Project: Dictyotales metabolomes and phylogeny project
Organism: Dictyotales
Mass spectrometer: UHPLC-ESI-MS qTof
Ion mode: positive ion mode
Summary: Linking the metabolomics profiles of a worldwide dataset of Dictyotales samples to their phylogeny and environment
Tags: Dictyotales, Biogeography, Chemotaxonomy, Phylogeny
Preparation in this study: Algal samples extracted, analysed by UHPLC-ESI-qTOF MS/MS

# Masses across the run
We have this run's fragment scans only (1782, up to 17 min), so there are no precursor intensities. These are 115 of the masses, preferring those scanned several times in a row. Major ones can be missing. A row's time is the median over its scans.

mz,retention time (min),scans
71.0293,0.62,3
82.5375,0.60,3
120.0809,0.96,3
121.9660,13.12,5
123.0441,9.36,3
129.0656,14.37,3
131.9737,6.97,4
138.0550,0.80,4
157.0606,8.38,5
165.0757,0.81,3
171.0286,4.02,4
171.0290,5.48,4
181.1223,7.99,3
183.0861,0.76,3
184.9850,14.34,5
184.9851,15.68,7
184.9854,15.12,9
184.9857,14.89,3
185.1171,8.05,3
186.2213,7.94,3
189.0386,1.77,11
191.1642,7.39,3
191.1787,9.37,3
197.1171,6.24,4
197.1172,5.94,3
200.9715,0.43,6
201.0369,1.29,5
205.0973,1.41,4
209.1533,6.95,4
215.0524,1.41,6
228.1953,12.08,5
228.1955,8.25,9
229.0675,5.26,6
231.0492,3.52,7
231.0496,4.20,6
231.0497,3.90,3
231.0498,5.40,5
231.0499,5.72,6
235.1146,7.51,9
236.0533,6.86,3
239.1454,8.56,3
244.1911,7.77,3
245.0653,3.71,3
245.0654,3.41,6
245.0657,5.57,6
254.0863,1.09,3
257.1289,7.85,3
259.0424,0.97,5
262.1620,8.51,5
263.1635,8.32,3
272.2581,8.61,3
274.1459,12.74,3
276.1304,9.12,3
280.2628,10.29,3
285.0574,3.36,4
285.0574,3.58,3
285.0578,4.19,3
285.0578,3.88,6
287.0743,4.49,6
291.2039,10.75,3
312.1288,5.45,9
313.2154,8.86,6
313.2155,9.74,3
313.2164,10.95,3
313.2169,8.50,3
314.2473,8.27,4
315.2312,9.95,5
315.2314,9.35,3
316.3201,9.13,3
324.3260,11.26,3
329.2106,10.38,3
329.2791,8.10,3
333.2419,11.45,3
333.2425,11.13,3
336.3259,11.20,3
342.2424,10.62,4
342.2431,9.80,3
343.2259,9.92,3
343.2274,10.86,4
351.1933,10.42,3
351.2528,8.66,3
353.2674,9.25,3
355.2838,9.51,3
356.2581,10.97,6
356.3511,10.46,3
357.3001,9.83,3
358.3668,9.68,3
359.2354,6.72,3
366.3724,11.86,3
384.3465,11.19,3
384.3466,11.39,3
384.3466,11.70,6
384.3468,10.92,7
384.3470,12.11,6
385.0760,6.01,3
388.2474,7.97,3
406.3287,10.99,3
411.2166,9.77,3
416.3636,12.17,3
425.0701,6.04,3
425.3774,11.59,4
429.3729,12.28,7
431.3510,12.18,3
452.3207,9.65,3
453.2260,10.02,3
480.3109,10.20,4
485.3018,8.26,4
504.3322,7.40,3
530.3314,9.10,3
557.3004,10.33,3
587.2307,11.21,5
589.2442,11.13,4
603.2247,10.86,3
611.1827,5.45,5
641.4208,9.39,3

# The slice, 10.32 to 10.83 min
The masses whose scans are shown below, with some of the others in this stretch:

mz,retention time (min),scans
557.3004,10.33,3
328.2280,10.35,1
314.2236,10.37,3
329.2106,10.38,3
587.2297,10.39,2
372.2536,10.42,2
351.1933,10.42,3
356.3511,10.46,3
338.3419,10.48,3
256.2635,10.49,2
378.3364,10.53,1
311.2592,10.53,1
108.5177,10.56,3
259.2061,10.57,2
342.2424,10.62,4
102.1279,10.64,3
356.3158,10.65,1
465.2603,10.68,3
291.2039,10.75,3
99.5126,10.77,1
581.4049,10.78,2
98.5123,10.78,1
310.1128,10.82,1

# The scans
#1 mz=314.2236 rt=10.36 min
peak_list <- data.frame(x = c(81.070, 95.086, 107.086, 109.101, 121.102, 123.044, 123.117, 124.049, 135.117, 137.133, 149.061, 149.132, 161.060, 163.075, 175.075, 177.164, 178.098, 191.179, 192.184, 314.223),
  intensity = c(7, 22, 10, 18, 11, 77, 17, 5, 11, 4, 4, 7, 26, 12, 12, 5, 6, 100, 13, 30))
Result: Low-mass fragments fit 135.117 C10H15+, 123.117 C9H15+, 109.101 C8H13+, 107.086 C8H11+, 95.086 C7H11+. Formula: undetermined. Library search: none.

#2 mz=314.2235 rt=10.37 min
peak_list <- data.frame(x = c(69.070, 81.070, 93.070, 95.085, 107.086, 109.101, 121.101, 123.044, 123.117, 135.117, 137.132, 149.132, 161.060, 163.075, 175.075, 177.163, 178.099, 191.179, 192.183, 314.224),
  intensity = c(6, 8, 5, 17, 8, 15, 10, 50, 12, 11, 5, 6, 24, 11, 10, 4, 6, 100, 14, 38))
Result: Low-mass fragments fit 135.117 C10H15+, 123.117 C9H15+, 121.101 C9H13+, 109.101 C8H13+, 95.085 C7H11+. Candidate ion formulas, none certain: C17H33NO2P+, score 0.12. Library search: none.

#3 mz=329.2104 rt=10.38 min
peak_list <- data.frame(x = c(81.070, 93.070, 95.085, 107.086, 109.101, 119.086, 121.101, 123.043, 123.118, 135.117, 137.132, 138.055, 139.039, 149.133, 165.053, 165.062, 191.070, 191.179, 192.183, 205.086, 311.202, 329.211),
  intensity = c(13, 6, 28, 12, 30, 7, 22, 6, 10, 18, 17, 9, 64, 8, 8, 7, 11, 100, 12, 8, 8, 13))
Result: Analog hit: a known compound | COC1=CC(=O)C2=C(CC3(C)C(C)CCC4C(C)(C)CCCC43O2)C1=O | [M+H]+ | delta -30.0106 | -CH2O. (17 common, 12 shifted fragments) So [M+H]+ of C21H28O3. The link is tentative.

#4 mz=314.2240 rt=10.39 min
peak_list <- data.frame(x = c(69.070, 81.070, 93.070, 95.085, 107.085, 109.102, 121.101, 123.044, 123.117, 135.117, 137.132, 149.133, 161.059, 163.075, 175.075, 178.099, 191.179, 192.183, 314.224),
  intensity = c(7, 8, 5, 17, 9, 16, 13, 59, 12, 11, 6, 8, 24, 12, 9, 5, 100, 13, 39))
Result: Low-mass fragments fit 135.117 C10H15+, 123.117 C9H15+, 121.101 C9H13+, 109.102 C8H13+, 95.085 C7H11+. Formula: undetermined. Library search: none.

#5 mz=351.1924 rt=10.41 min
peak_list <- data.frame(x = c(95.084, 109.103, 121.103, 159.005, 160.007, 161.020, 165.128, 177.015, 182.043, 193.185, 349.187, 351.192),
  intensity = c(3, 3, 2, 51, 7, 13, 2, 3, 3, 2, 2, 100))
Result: Appears at about the same time as scan 3, and the two masses fit one molecule, C21H28O3, as [M+H]+ there and [M+Na]+ here. That would make the ion C21H28NaO3+.

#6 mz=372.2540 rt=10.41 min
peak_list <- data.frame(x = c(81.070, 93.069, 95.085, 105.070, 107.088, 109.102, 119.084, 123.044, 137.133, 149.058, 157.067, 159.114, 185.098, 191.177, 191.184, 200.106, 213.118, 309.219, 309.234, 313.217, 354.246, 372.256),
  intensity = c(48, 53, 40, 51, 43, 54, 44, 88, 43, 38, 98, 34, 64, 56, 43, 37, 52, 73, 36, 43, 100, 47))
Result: Low-mass fragments fit 109.102 C8H13+, 105.070 C8H9+, 95.085 C7H11+, 93.069 C7H9+, 81.070 C6H9+. Formula: undetermined. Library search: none.

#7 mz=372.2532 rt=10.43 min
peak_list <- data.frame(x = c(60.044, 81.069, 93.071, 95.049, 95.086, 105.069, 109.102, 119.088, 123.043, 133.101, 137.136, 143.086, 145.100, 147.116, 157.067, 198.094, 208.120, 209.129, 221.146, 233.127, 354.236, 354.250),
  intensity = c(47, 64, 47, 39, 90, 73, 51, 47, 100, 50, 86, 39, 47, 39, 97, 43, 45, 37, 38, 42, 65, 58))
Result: Best ion formula, uncertain: C23H34NO3+. Much of the strong signal is not assigned to this ion.

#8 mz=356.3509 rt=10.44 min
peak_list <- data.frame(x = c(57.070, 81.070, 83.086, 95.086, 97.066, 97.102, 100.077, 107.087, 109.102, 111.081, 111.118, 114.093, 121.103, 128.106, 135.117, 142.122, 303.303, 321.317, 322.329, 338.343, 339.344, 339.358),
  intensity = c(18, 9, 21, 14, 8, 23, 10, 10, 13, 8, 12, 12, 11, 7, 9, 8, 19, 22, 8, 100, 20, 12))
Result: Likely formula C22H45NO2 ([M+H]+, ion C22H46NO2+). (p = 0.87) Likely class: Fatty Acyls.

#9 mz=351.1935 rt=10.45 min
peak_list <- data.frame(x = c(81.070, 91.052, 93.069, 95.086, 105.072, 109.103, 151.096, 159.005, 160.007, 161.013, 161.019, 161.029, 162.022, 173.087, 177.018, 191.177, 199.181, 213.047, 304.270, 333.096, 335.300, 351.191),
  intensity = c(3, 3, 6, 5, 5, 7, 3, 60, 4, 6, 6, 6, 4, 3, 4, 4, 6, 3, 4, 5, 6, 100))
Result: Appears at about the same time as scan 3, and the two masses fit one molecule, C21H28O3, as [M+H]+ there and [M+Na]+ here. Going by this scan only: Low-mass fragments fit 95.086 C7H11+, 93.069 C7H9+, 81.070 C6H9+. Formula: undetermined. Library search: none.

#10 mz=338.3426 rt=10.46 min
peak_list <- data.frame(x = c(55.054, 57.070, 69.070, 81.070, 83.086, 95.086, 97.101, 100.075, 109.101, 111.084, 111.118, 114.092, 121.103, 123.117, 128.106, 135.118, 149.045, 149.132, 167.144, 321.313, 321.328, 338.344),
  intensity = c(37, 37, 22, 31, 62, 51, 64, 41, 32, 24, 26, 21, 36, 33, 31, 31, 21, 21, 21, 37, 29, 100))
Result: Likely formula C22H43NO ([M+H]+, ion C22H44NO+). (p = 0.91) Likely class: Fatty Acyls.

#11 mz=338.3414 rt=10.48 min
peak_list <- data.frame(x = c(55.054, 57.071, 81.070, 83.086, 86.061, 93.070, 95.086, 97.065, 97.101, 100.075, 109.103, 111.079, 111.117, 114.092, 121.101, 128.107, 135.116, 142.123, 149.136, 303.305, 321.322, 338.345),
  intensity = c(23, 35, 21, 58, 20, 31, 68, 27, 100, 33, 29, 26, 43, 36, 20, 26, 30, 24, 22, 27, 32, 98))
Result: Fragment formulas: 114.092 C6H12NO+, 111.117 C8H15+, 97.101 C7H13+, 95.086 C7H11+, 83.086 C6H11+, 57.071 C4H9+. C22H43NO, seen as [M+H]+: FA 22:1 amide. Double-bond position and branching are not determined.

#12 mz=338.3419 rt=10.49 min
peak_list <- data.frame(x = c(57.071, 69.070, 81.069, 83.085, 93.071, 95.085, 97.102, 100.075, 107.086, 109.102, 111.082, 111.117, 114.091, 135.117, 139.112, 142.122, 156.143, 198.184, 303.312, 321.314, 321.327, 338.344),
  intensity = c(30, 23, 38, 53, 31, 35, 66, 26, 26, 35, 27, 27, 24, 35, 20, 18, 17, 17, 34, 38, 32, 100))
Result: Likely formula C22H43NO ([M+H]+, ion C22H44NO+). (p = 0.94) Likely class: Fatty Acyls.

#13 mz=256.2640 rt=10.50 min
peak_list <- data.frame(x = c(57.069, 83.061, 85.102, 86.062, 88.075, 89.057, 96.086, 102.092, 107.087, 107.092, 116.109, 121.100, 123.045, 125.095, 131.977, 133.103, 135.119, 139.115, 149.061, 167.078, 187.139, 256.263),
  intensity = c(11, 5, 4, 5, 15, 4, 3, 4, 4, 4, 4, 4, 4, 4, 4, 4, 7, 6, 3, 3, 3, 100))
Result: [M+H]+ of C16H33NO; a weak lead is Palmitamide, CCCCCCCCCCCCCCCC(N)=O or something close to it.

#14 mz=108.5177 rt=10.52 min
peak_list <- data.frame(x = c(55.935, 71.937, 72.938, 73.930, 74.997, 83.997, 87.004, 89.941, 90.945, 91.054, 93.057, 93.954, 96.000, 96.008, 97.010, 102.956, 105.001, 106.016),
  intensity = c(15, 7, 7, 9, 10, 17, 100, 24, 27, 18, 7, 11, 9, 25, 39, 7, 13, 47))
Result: Formula: undetermined. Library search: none.

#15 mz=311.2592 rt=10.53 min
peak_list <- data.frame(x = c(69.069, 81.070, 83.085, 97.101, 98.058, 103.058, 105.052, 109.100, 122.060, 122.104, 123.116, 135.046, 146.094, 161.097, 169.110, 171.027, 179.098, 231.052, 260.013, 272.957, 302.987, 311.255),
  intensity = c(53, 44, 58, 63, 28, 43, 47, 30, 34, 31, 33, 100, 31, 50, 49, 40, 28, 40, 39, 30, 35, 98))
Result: Low-mass fragments fit 123.116 C9H15+, 97.101 C7H13+, 83.085 C6H11+, 81.070 C6H9+. Formula: undetermined. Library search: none.

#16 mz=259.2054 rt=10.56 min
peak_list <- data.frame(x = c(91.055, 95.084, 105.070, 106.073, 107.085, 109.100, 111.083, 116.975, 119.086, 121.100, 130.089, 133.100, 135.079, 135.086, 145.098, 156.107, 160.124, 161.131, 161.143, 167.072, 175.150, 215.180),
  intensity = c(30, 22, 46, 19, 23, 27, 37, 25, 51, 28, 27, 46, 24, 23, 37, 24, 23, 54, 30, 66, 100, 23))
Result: Best ion formula, uncertain: C18H27O+. Much of the strong signal is not assigned to this ion.

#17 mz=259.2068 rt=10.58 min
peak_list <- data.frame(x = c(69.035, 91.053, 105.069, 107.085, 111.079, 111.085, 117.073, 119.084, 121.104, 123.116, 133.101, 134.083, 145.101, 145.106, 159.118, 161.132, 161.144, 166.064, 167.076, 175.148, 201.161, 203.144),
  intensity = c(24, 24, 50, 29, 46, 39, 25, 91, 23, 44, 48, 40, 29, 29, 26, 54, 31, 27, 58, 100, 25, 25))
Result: Losses from the precursor: C4H8 to 203.144. Best ion formula, uncertain: C18H27O+. A better scan would help confirm this.

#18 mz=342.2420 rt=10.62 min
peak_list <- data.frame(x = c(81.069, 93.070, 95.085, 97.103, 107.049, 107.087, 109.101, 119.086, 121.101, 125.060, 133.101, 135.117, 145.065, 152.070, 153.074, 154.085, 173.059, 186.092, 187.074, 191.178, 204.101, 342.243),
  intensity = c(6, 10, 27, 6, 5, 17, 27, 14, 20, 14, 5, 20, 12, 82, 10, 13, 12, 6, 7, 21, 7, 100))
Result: Ion formula C22H32NO2+; adduct and structure open. (p = 1.00) Likely class: Prenol lipids.

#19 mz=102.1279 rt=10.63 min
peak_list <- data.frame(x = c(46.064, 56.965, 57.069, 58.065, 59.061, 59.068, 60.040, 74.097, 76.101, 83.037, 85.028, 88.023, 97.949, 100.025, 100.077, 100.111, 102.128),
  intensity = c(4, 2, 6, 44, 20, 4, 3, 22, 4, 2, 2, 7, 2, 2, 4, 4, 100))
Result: Losses from the precursor: C2H4 to 74.097. Tentatively Triethylamine, CCN(CC)CC (C6H15N, [M+H]+). (p = 0.54). Likely class: Organonitrogen compounds. A better scan would help confirm this.
Ranked candidates for C6H15N [M+H]+:
- 0.54 Triethylamine, CCN(CC)CC
- 0.09 hexylamine, CCCCCCN
- 0.37 none of these

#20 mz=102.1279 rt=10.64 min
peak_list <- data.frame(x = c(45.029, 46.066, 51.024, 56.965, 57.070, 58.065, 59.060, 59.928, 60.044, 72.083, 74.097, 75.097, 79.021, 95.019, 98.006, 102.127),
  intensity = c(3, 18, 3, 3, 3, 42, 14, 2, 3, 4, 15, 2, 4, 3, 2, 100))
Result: Losses from the precursor: C2H4 to 74.097, C4H8 to 46.066. Tentatively Triethylamine, CCN(CC)CC (C6H15N, [M+H]+). (p = 0.61). Likely class: Organonitrogen compounds. A better scan would help confirm this.
Ranked candidates for C6H15N [M+H]+:
- 0.61 Triethylamine, CCN(CC)CC
- 0.39 none of these

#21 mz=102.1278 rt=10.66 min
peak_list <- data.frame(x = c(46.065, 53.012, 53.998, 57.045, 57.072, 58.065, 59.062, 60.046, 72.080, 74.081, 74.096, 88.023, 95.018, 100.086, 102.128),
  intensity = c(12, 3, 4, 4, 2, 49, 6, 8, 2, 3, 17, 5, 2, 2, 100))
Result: Losses from the precursor: C2H4 to 74.096, C4H8 to 46.065. Tentatively Triethylamine, CCN(CC)CC (C6H15N, [M+H]+). A better scan would help confirm this. (p = 0.54).
Ranked candidates for C6H15N [M+H]+:
- 0.54 Triethylamine, CCN(CC)CC
- 0.09 hexylamine, CCCCCCN
- 0.37 none of these

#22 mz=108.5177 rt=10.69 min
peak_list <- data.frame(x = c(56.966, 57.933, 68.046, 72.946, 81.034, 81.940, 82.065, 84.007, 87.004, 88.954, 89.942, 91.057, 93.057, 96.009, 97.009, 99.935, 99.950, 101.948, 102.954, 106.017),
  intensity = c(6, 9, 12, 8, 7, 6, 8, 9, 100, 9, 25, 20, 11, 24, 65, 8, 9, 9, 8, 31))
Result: Formula: undetermined. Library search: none.

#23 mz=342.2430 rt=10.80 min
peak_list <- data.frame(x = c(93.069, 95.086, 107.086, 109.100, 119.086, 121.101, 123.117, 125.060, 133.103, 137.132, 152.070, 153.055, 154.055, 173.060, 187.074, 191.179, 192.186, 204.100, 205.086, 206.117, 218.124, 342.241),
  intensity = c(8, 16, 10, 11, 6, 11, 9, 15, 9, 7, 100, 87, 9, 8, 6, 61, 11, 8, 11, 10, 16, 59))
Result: Likely formula C22H31NO2 ([M+H]+, ion C22H32NO2+). A better scan would help confirm this. (p = 0.85)

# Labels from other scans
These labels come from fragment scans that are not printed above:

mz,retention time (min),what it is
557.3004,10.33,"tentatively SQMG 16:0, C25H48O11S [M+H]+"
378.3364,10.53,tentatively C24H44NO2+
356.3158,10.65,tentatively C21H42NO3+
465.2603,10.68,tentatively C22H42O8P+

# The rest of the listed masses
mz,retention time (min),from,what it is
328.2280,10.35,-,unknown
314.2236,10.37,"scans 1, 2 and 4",unknown
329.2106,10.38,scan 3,probably C21H28O3 [M+H]+
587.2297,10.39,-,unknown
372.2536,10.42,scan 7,tentatively C23H34NO3+ (the spectrum may be mixed)
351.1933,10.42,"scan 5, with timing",probably [M+Na]+ of the molecule that gives 329.2106 (C21H28O3)
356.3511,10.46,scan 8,probably C22H45NO2 [M+H]+
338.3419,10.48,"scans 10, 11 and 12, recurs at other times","putatively FA 22:1 amide, C22H43NO [M+H]+, usually a lab contaminant (perhaps background, or a peak's tail)"
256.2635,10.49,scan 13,"tentatively Palmitamide or an isomer, C16H33NO [M+H]+, usually a lab contaminant"
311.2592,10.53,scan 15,unknown
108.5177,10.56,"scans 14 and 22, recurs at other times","unknown (perhaps background, or a peak's tail)"
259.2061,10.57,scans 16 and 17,tentatively C18H27O+ (the spectrum may be mixed)
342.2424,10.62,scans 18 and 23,probably C22H31NO2 [M+H]+
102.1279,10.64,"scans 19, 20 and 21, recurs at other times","tentatively Triethylamine, C6H15N [M+H]+, usually a lab contaminant (perhaps background, or a peak's tail)"
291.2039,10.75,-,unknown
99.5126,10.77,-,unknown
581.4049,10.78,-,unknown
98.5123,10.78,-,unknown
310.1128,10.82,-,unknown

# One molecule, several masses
- At 10.38 min, 2 masses probably come from one molecule, C21H28O3: 329.2106 [M+H]+ and 351.1933 [M+Na]+.